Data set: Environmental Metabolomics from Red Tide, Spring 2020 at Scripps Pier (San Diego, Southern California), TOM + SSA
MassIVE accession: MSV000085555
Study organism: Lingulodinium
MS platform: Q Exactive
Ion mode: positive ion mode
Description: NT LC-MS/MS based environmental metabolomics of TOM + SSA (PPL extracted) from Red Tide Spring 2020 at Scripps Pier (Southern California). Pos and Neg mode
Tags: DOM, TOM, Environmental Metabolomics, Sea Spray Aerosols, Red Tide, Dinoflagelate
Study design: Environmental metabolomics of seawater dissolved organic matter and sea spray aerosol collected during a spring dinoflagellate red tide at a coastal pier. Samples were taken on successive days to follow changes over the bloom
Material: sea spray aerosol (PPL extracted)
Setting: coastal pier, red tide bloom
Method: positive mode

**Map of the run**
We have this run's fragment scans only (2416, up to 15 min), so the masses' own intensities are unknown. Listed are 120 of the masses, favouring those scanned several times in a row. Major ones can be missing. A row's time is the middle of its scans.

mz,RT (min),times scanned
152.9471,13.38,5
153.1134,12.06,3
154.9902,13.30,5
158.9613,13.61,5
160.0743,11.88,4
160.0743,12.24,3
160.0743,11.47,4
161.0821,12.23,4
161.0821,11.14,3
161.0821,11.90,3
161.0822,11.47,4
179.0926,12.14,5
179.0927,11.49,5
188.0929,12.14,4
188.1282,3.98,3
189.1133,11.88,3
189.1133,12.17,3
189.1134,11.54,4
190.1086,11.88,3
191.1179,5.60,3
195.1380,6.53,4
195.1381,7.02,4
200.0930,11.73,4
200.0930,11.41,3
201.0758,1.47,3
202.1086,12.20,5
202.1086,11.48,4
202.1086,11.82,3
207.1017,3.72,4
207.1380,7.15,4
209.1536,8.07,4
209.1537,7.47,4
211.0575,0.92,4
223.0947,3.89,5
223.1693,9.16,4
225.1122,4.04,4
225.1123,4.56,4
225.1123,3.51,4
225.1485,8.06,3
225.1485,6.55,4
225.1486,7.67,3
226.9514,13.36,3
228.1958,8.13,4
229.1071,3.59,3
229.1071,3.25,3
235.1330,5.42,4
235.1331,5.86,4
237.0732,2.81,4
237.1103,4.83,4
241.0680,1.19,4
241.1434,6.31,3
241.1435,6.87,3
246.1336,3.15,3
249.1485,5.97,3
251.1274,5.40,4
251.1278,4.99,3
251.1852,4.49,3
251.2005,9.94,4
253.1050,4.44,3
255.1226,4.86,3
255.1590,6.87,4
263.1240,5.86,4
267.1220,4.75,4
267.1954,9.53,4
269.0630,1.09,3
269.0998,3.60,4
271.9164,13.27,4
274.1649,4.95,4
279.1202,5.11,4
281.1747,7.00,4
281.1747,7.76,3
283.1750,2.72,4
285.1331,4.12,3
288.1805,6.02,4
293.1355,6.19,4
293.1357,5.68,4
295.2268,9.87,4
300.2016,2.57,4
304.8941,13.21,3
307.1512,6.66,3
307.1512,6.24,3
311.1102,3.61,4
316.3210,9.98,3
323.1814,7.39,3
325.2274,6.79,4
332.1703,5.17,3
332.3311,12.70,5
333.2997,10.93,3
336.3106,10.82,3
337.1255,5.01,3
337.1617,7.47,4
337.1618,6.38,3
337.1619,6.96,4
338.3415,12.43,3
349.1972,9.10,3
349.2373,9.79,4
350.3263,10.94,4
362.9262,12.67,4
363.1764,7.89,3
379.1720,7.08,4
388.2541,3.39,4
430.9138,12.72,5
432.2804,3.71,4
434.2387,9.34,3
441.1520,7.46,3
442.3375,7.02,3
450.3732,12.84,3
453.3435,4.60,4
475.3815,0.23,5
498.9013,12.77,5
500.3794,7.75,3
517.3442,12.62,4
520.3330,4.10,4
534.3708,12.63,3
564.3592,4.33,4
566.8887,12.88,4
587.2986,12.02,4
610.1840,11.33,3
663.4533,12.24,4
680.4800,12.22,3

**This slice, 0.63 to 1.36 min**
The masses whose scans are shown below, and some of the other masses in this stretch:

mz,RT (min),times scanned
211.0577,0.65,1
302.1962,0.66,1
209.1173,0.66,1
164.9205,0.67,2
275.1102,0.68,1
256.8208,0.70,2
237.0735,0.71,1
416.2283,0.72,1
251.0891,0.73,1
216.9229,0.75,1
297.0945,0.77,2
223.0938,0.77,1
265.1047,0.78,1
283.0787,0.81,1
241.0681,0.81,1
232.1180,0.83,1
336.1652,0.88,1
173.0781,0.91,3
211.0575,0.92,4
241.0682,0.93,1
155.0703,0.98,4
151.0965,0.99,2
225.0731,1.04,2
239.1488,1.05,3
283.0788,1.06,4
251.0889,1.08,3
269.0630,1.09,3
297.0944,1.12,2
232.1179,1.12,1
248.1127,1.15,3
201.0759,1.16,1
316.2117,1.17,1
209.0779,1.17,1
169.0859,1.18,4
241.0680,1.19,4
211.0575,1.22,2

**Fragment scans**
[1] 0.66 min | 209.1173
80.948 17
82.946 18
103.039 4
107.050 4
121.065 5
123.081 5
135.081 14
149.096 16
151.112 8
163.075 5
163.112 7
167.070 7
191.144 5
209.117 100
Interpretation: Ion C12H17O3+, likely [M+H]+ of C12H16O3; structure open.
Peaks:
209.117 C12H17O3+ precursor
167.070 C9H11O3+ (C3H6 lost)
163.112 C11H15O+ (CH2O2 lost)
163.075 C10H11O2+ (C2H6O lost)
151.112 C10H15O+ (C2H2O2 lost)
149.096 C10H13O+ (C2H4O2 lost)
121.065 C8H9O+ (C4H8O2 lost)
107.050 C7H7O+
103.039 C4H7O3+

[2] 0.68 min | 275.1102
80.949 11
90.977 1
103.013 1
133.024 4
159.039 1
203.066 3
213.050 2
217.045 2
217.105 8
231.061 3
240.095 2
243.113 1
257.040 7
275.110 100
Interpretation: Likely inorganic or metal-containing ion. This scan alone may not settle the call.

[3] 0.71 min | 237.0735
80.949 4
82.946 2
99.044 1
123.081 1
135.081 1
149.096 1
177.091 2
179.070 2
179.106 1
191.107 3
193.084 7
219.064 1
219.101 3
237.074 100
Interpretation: Ion C10H14NaO5+, likely [M+Na]+ of C10H14O5; structure open.

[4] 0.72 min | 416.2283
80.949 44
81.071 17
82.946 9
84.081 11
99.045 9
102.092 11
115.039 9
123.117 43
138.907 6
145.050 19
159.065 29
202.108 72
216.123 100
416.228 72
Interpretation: Ion C20H34NO8+, likely [M+H]+ of C20H33NO8; structure open.
Peaks:
416.228 C20H34NO8+ precursor
216.123 C10H18NO4+
202.108 C9H16NO4+
159.065 C7H11O4+
145.050 C6H9O4+
123.117 C9H15+
115.039 C5H7O3+
102.092 C5H12NO+
99.045 C5H7O2+
84.081 C5H10N+
81.071 C6H9+

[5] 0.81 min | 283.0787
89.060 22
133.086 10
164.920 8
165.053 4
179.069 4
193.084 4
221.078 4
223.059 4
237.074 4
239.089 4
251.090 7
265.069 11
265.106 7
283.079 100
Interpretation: Ion C11H16NaO7+, likely [M+Na]+ of C11H16O7; structure open.
Candidates for C11H16O7 [M+Na]+, with the chance of each:
COC1(C)CCC2(O)C(=O)OC3C(O)COC32O1 (0.10)
other (0.90)
Peaks:
283.079 C11H16NaO7+ precursor
265.069 C11H14NaO6+ (H2O lost)
239.089 C10H16NaO5+ (CO2 lost)
237.074 C10H14NaO5+ (CH2O2 lost)
223.059 C9H12NaO5+ (C2H4O2 lost)
221.078 C10H14NaO4+ (CH2O3 lost)
193.084 C9H14NaO3+ (C2H2O4 lost)
179.069 C8H12NaO3+
165.053 C7H10NaO3+
133.086 C6H13O3+
89.060 C4H9O2+

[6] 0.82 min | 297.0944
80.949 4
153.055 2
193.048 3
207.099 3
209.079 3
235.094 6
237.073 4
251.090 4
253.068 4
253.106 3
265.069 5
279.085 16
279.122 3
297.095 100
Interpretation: Ion C12H18NaO7+, likely [M+Na]+ of C12H18O7; structure open.
Peaks:
297.095 C12H18NaO7+ precursor
279.085 C12H16NaO6+ (H2O lost)
265.069 C11H14NaO6+ (CH4O lost)
253.106 C11H18NaO5+ (CO2 lost)
251.090 C11H16NaO5+ (CH2O2 lost)
237.073 C10H14NaO5+ (C2H4O2 lost)
235.094 C11H16NaO4+ (CH2O3 lost)
209.079 C9H14NaO4+ (C3H4O3 lost)
207.099 C10H16NaO3+ (C2H2O4 lost)
193.048 C8H10NaO4+
153.055 C8H9O3+

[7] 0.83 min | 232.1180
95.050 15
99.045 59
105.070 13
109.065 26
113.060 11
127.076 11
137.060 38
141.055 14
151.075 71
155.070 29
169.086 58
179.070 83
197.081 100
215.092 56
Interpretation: Ion C10H18NO5+, likely [M+NH4]+ of C10H14O5; structure open.
Peaks:
215.092 C10H15O5+ (NH3 lost)
197.081 C10H13O4+ (H2O + NH3 lost)
179.070 C10H11O3+ (2 H2O + NH3 lost)
169.086 C9H13O3+ (CH5NO2 lost)
155.070 C8H11O3+ (C2H7NO2 lost)
151.075 C9H11O2+
141.055 C7H9O3+ (C3H9NO2 lost)
137.060 C8H9O2+
127.076 C7H11O2+
113.060 C6H9O2+
109.065 C7H9O+
105.070 C8H9+
99.045 C5H7O2+
95.050 C6H7O+

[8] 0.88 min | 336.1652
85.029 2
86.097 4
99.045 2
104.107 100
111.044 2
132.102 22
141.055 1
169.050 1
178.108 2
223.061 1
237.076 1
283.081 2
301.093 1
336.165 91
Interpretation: Formula only (level 4): ion C14H26NO8+; adduct uncertain.

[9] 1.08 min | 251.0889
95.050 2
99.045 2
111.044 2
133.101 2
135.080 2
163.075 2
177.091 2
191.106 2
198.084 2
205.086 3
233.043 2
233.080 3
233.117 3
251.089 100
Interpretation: Ion C11H16NaO5+, likely [M+Na]+ of C11H16O5; structure open.
Peaks:
251.089 C11H16NaO5+ precursor
233.080 C11H14NaO4+ (H2O lost)
177.091 C11H13O2+
163.075 C10H11O2+
133.101 C10H13+
111.044 C6H7O2+
99.045 C5H7O2+
95.050 C6H7O+

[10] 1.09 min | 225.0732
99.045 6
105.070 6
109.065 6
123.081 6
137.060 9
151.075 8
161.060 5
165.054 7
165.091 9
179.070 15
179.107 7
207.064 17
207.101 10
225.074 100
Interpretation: Ion C9H14NaO5+, likely [M+Na]+ of C9H14O5; structure open.
Peaks:
225.074 C9H14NaO5+ precursor
207.064 C9H12NaO4+ (H2O lost)
165.054 C9H9O3+
151.075 C9H11O2+
137.060 C8H9O2+
109.065 C7H9O+
105.070 C8H9+
99.045 C5H7O2+

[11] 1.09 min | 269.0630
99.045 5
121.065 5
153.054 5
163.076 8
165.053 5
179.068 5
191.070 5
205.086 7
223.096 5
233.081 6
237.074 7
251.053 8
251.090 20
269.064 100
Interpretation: Ion C10H14NaO7+, likely [M+Na]+ of C10H14O7; structure open.
Peaks:
269.064 C10H14NaO7+ precursor
251.053 C10H12NaO6+ (H2O lost)
179.068 C8H12NaO3+ (C2H2O4 lost)
165.053 C7H10NaO3+
153.054 C8H9O3+
121.065 C8H9O+
99.045 C5H7O2+

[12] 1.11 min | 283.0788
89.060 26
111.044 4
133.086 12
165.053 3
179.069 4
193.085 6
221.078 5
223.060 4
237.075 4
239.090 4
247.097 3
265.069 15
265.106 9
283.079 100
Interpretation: Ion C11H16NaO7+, likely [M+Na]+ of C11H16O7; structure open.
Peaks:
283.079 C11H16NaO7+ precursor
265.069 C11H14NaO6+ (H2O lost)
239.090 C10H16NaO5+ (CO2 lost)
237.075 C10H14NaO5+ (CH2O2 lost)
193.085 C9H14NaO3+ (C2H2O4 lost)
179.069 C8H12NaO3+
165.053 C7H10NaO3+
133.086 C6H13O3+
111.044 C6H7O2+
89.060 C4H9O2+

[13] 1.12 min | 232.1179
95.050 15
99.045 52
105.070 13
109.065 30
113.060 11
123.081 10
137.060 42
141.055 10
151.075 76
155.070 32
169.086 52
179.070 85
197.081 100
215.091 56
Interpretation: Ion C10H18NO5+, likely [M+NH4]+ of C10H14O5; structure open.
Peaks:
215.091 C10H15O5+ (NH3 lost)
197.081 C10H13O4+ (H2O + NH3 lost)
179.070 C10H11O3+ (2 H2O + NH3 lost)
169.086 C9H13O3+ (CH5NO2 lost)
155.070 C8H11O3+ (C2H7NO2 lost)
151.075 C9H11O2+
141.055 C7H9O3+ (C3H9NO2 lost)
137.060 C8H9O2+
113.060 C6H9O2+
109.065 C7H9O+
105.070 C8H9+
99.045 C5H7O2+
95.050 C6H7O+

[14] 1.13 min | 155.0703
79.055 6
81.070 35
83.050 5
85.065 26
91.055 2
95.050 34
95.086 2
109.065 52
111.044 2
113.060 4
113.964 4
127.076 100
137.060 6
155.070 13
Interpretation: Composition C8H11O3+; not identified further.
Peaks:
155.070 C8H11O3+ precursor
137.060 C8H9O2+ (H2O lost)
127.076 C7H11O2+ (CO lost)
113.060 C6H9O2+ (C2H2O lost)
109.065 C7H9O+ (CH2O2 lost)
95.050 C6H7O+ (C2H4O2 lost)
85.065 C5H9O+ (C3H2O2 lost)
83.050 C5H7O+ (C3H4O2 lost)
81.070 C6H9+ (C2H2O3 lost)
79.055 C6H7+ (C2H4O3 lost)

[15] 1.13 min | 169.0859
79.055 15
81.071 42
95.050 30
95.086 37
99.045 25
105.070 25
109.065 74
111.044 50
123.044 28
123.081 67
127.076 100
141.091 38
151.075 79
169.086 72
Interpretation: Composition C9H13O3+; not identified further.
Peaks:
169.086 C9H13O3+ precursor
151.075 C9H11O2+ (H2O lost)
141.091 C8H13O2+ (CO lost)
127.076 C7H11O2+ (C2H2O lost)
123.044 C7H7O2+ (C2H6O lost)
111.044 C6H7O2+ (C3H6O lost)
109.065 C7H9O+ (C2H4O2 lost)
105.070 C8H9+ (CH2O2 + H2O lost)
99.045 C5H7O2+ (C4H6O lost)
95.086 C7H11+ (C2H2O3 lost)
95.050 C6H7O+ (C3H6O2 lost)
81.071 C6H9+ (C3H4O3 lost)
79.055 C6H7+ (C3H6O3 lost)

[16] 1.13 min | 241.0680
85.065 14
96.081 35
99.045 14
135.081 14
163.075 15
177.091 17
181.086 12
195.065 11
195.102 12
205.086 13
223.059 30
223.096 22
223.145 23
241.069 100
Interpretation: Ion C9H14NaO6+, likely [M+Na]+ of C9H14O6; structure open.
Peaks:
241.069 C9H14NaO6+ precursor
223.059 C9H12NaO5+ (H2O lost)
99.045 C5H7O2+
85.065 C5H9O+

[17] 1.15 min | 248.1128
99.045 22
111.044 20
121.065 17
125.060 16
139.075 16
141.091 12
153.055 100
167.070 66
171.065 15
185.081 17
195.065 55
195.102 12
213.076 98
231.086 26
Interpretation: Ion C10H18NO6+, likely [M+NH4]+ of C10H14O6; structure open.
Peaks:
231.086 C10H15O6+ (NH3 lost)
213.076 C10H13O5+ (H2O + NH3 lost)
195.065 C10H11O4+ (2 H2O + NH3 lost)
185.081 C9H13O4+ (CH5NO2 lost)
171.065 C8H11O4+ (C2H7NO2 lost)
167.070 C9H11O3+
153.055 C8H9O3+
141.091 C8H13O2+
139.075 C8H11O2+
125.060 C7H9O2+
121.065 C8H9O+
111.044 C6H7O2+
99.045 C5H7O2+

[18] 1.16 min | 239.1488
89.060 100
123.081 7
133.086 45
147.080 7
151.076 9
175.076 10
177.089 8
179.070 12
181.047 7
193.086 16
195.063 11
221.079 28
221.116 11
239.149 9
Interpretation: [M+H]+ of C10H22O6; a weak lead is pentaethylene glycol, OCCOCCOCCOCCOCCO or something close to it.
Candidates for C10H22O6 [M+H]+, with the chance of each:
pentaethylene glycol, OCCOCCOCCOCCOCCO (0.43)
other (0.57)
Peaks:
239.149 C10H23O6+ precursor
151.076 C9H11O2+
133.086 C6H13O3+
89.060 C4H9O2+

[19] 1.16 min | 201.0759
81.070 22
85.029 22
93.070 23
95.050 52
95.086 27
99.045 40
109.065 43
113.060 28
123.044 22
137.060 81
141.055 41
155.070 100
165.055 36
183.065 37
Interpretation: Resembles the [M+H]+ spectrum of Hydroxyphenyllactic acid (O=C(O)C(O)Cc1ccc(O)cc1, m/z 183.0652); the precursor differs by +H2O. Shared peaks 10, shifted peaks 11. That gives C9H13O5+. Most simply water added: a hydrated form, or a less dehydrated ion of the same compound, position undetermined. The scaffold is a hypothesis.
Peaks:
183.065 C9H11O4+ (H2O lost)
165.055 C9H9O3+ (2 H2O lost)
155.070 C8H11O3+ (CH2O2 lost)
141.055 C7H9O3+ (C2H4O2 lost)
137.060 C8H9O2+ (CH2O2 + H2O lost)
123.044 C7H7O2+ (C2H6O3 lost)
113.060 C6H9O2+ (C3H4O3 lost)
109.065 C7H9O+ (C2H4O4 lost)
95.086 C7H11+
95.050 C6H7O+
93.070 C7H9+
85.029 C4H5O2+
81.070 C6H9+

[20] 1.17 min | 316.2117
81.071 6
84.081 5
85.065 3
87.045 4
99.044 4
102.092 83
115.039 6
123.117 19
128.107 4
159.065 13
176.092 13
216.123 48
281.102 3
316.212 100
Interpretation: Tentatively COC(=O)CCC(=O)OCCN1C(C)(C)CC(O)CC1(C)C (C16H29NO5, [M+H]+).
Candidates for C16H29NO5 [M+H]+, with the chance of each:
COC(=O)CCC(=O)OCCN1C(C)(C)CC(O)CC1(C)C (0.61)
C=C(CC(=O)OC)OOCCN1C(C)(C)CC(O)CC1(C)C (0.07)
COC(=O)CCC(=O)OCCN1C(C)(C)CCC(O)C1(C)C (0.05)
other (0.27)
Peaks:
316.212 C16H30NO5+ precursor
216.123 C10H18NO4+
176.092 C7H14NO4+
159.065 C7H11O4+
128.107 C7H14NO+
123.117 C9H15+
115.039 C5H7O3+
102.092 C5H12NO+
99.044 C5H7O2+
87.045 C4H7O2+
84.081 C5H10N+
81.071 C6H9+

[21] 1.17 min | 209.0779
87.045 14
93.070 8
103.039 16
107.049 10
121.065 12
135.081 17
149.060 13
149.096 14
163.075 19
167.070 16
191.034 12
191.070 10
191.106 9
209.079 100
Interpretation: Ion formula probably C9H14NaO4+. The call may need more than this one scan.
Peaks:
209.079 C9H14NaO4+ precursor
167.070 C9H11O3+
149.060 C9H9O2+
121.065 C8H9O+
107.049 C7H7O+
103.039 C4H7O3+
93.070 C7H9+
87.045 C4H7O2+

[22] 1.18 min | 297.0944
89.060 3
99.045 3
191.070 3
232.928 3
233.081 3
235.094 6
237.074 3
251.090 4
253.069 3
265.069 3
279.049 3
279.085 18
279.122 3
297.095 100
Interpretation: Ion C12H18NaO7+, likely [M+Na]+ of C12H18O7; structure open.
Peaks:
297.095 C12H18NaO7+ precursor
279.085 C12H16NaO6+ (H2O lost)
265.069 C11H14NaO6+ (CH4O lost)
253.069 C10H14NaO6+ (C2H4O lost)
251.090 C11H16NaO5+ (CH2O2 lost)
237.074 C10H14NaO5+ (C2H4O2 lost)
235.094 C11H16NaO4+ (CH2O3 lost)
191.070 C11H11O3+
99.045 C5H7O2+
89.060 C4H9O2+

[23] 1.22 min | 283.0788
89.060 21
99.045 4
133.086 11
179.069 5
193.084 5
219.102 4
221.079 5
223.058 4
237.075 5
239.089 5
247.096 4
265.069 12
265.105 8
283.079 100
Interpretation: Ion C11H16NaO7+, likely [M+Na]+ of C11H16O7; structure open.
Peaks:
283.079 C11H16NaO7+ precursor
265.069 C11H14NaO6+ (H2O lost)
239.089 C10H16NaO5+ (CO2 lost)
237.075 C10H14NaO5+ (CH2O2 lost)
223.058 C9H12NaO5+ (C2H4O2 lost)
221.079 C10H14NaO4+ (CH2O3 lost)
193.084 C9H14NaO3+ (C2H2O4 lost)
179.069 C8H12NaO3+
133.086 C6H13O3+
99.045 C5H7O2+
89.060 C4H9O2+

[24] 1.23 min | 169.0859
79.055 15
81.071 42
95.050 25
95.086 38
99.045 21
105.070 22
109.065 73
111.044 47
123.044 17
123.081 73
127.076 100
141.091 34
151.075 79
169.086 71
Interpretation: Composition C9H13O3+; not identified further.
Peaks:
169.086 C9H13O3+ precursor
151.075 C9H11O2+ (H2O lost)
141.091 C8H13O2+ (CO lost)
127.076 C7H11O2+ (C2H2O lost)
123.044 C7H7O2+ (C2H6O lost)
111.044 C6H7O2+ (C3H6O lost)
109.065 C7H9O+ (C2H4O2 lost)
105.070 C8H9+ (CH2O2 + H2O lost)
99.045 C5H7O2+ (C4H6O lost)
95.086 C7H11+ (C2H2O3 lost)
95.050 C6H7O+ (C3H6O2 lost)
81.071 C6H9+ (C3H4O3 lost)
79.055 C6H7+ (C3H6O3 lost)

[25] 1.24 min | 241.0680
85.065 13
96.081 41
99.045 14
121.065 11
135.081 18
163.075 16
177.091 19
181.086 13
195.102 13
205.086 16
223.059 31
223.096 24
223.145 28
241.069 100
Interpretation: Ion C9H14NaO6+, likely [M+Na]+ of C9H14O6; structure open.
Peaks:
241.069 C9H14NaO6+ precursor
223.059 C9H12NaO5+ (H2O lost)
121.065 C8H9O+
99.045 C5H7O2+
85.065 C5H9O+

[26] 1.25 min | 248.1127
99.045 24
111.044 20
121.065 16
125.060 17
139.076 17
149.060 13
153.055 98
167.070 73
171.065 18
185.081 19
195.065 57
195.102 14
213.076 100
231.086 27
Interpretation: Ion C10H18NO6+, likely [M+NH4]+ of C10H14O6; structure open.
Peaks:
231.086 C10H15O6+ (NH3 lost)
213.076 C10H13O5+ (H2O + NH3 lost)
195.065 C10H11O4+ (2 H2O + NH3 lost)
185.081 C9H13O4+ (CH5NO2 lost)
171.065 C8H11O4+ (C2H7NO2 lost)
167.070 C9H11O3+
153.055 C8H9O3+
149.060 C9H9O2+
139.076 C8H11O2+
125.060 C7H9O2+
121.065 C8H9O+
111.044 C6H7O2+
99.045 C5H7O2+

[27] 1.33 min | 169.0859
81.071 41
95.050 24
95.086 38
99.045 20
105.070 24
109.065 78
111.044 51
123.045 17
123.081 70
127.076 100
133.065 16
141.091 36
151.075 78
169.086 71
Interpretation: Composition C9H13O3+; not identified further.
Peaks:
169.086 C9H13O3+ precursor
151.075 C9H11O2+ (H2O lost)
141.091 C8H13O2+ (CO lost)
133.065 C9H9O+ (2 H2O lost)
127.076 C7H11O2+ (C2H2O lost)
123.045 C7H7O2+ (C2H6O lost)
111.044 C6H7O2+ (C3H6O lost)
109.065 C7H9O+ (C2H4O2 lost)
105.070 C8H9+ (CH2O2 + H2O lost)
99.045 C5H7O2+ (C4H6O lost)
95.086 C7H11+ (C2H2O3 lost)
95.050 C6H7O+ (C3H6O2 lost)
81.071 C6H9+ (C3H4O3 lost)

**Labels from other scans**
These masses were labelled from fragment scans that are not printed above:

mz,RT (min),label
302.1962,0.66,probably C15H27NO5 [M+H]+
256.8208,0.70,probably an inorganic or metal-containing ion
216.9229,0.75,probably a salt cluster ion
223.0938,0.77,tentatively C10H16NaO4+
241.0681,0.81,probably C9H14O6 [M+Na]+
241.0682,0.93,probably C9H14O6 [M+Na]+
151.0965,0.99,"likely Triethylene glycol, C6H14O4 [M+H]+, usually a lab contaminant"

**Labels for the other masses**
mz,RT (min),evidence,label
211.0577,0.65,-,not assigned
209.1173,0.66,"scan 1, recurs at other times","probably C12H16O3 [M+H]+ (perhaps background, or a peak's tail)"
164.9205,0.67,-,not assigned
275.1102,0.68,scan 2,probably an inorganic or metal-containing ion
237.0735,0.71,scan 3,probably C10H14O5 [M+Na]+
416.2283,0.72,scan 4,probably C20H33NO8 [M+H]+
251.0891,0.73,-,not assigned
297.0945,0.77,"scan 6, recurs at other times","probably C12H18O7 [M+Na]+ (perhaps background, or a peak's tail)"
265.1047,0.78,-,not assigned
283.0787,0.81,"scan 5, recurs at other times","probably C11H16O7 [M+Na]+ (perhaps background, or a peak's tail)"
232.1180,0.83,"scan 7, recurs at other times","probably C10H14O5 [M+NH4]+ (perhaps background, or a peak's tail)"
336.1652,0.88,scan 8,C14H26NO8+
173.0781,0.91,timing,"probably [M+Na]+ of the molecule that gives 151.0965 (likely Triethylene glycol), usually a lab contaminant"
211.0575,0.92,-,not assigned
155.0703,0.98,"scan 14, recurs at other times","C8H11O3+ (perhaps background, or a peak's tail)"
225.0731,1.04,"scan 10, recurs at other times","probably C9H14O5 [M+Na]+ (perhaps background, or a peak's tail)"
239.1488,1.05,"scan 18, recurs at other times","tentatively pentaethylene glycol or an isomer, C10H22O6 [M+H]+, usually a lab contaminant (perhaps background, or a peak's tail)"
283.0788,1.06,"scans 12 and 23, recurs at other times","probably C11H16O7 [M+Na]+ (perhaps background, or a peak's tail)"
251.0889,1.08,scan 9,probably C11H16O5 [M+Na]+
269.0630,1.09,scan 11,probably C10H14O7 [M+Na]+
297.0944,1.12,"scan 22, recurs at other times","probably C12H18O7 [M+Na]+ (perhaps background, or a peak's tail)"
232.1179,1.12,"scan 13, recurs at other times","probably C10H14O5 [M+NH4]+ (perhaps background, or a peak's tail)"
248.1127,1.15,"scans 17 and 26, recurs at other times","probably C10H14O6 [M+NH4]+ (perhaps background, or a peak's tail)"
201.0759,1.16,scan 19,C9H13O5+
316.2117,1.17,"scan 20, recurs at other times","tentatively COC(=O)CCC(=O)OCCN1C(C)(C)CC(O)CC1(C)C, C16H29NO5 [M+H]+, usually a lab contaminant (perhaps background, or a peak's tail)"
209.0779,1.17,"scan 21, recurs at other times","tentatively C9H14NaO4+ (perhaps background, or a peak's tail)"
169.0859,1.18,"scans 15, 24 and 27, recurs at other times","C9H13O3+ (perhaps background, or a peak's tail)"
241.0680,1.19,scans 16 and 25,probably C9H14O6 [M+Na]+
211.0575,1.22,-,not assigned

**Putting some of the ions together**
- At 0.99 min, 2 masses probably come from one molecule, likely Triethylene glycol (C6H14O4), usually a lab contaminant: 151.0965 [M+H]+ and 173.0781 [M+Na]+.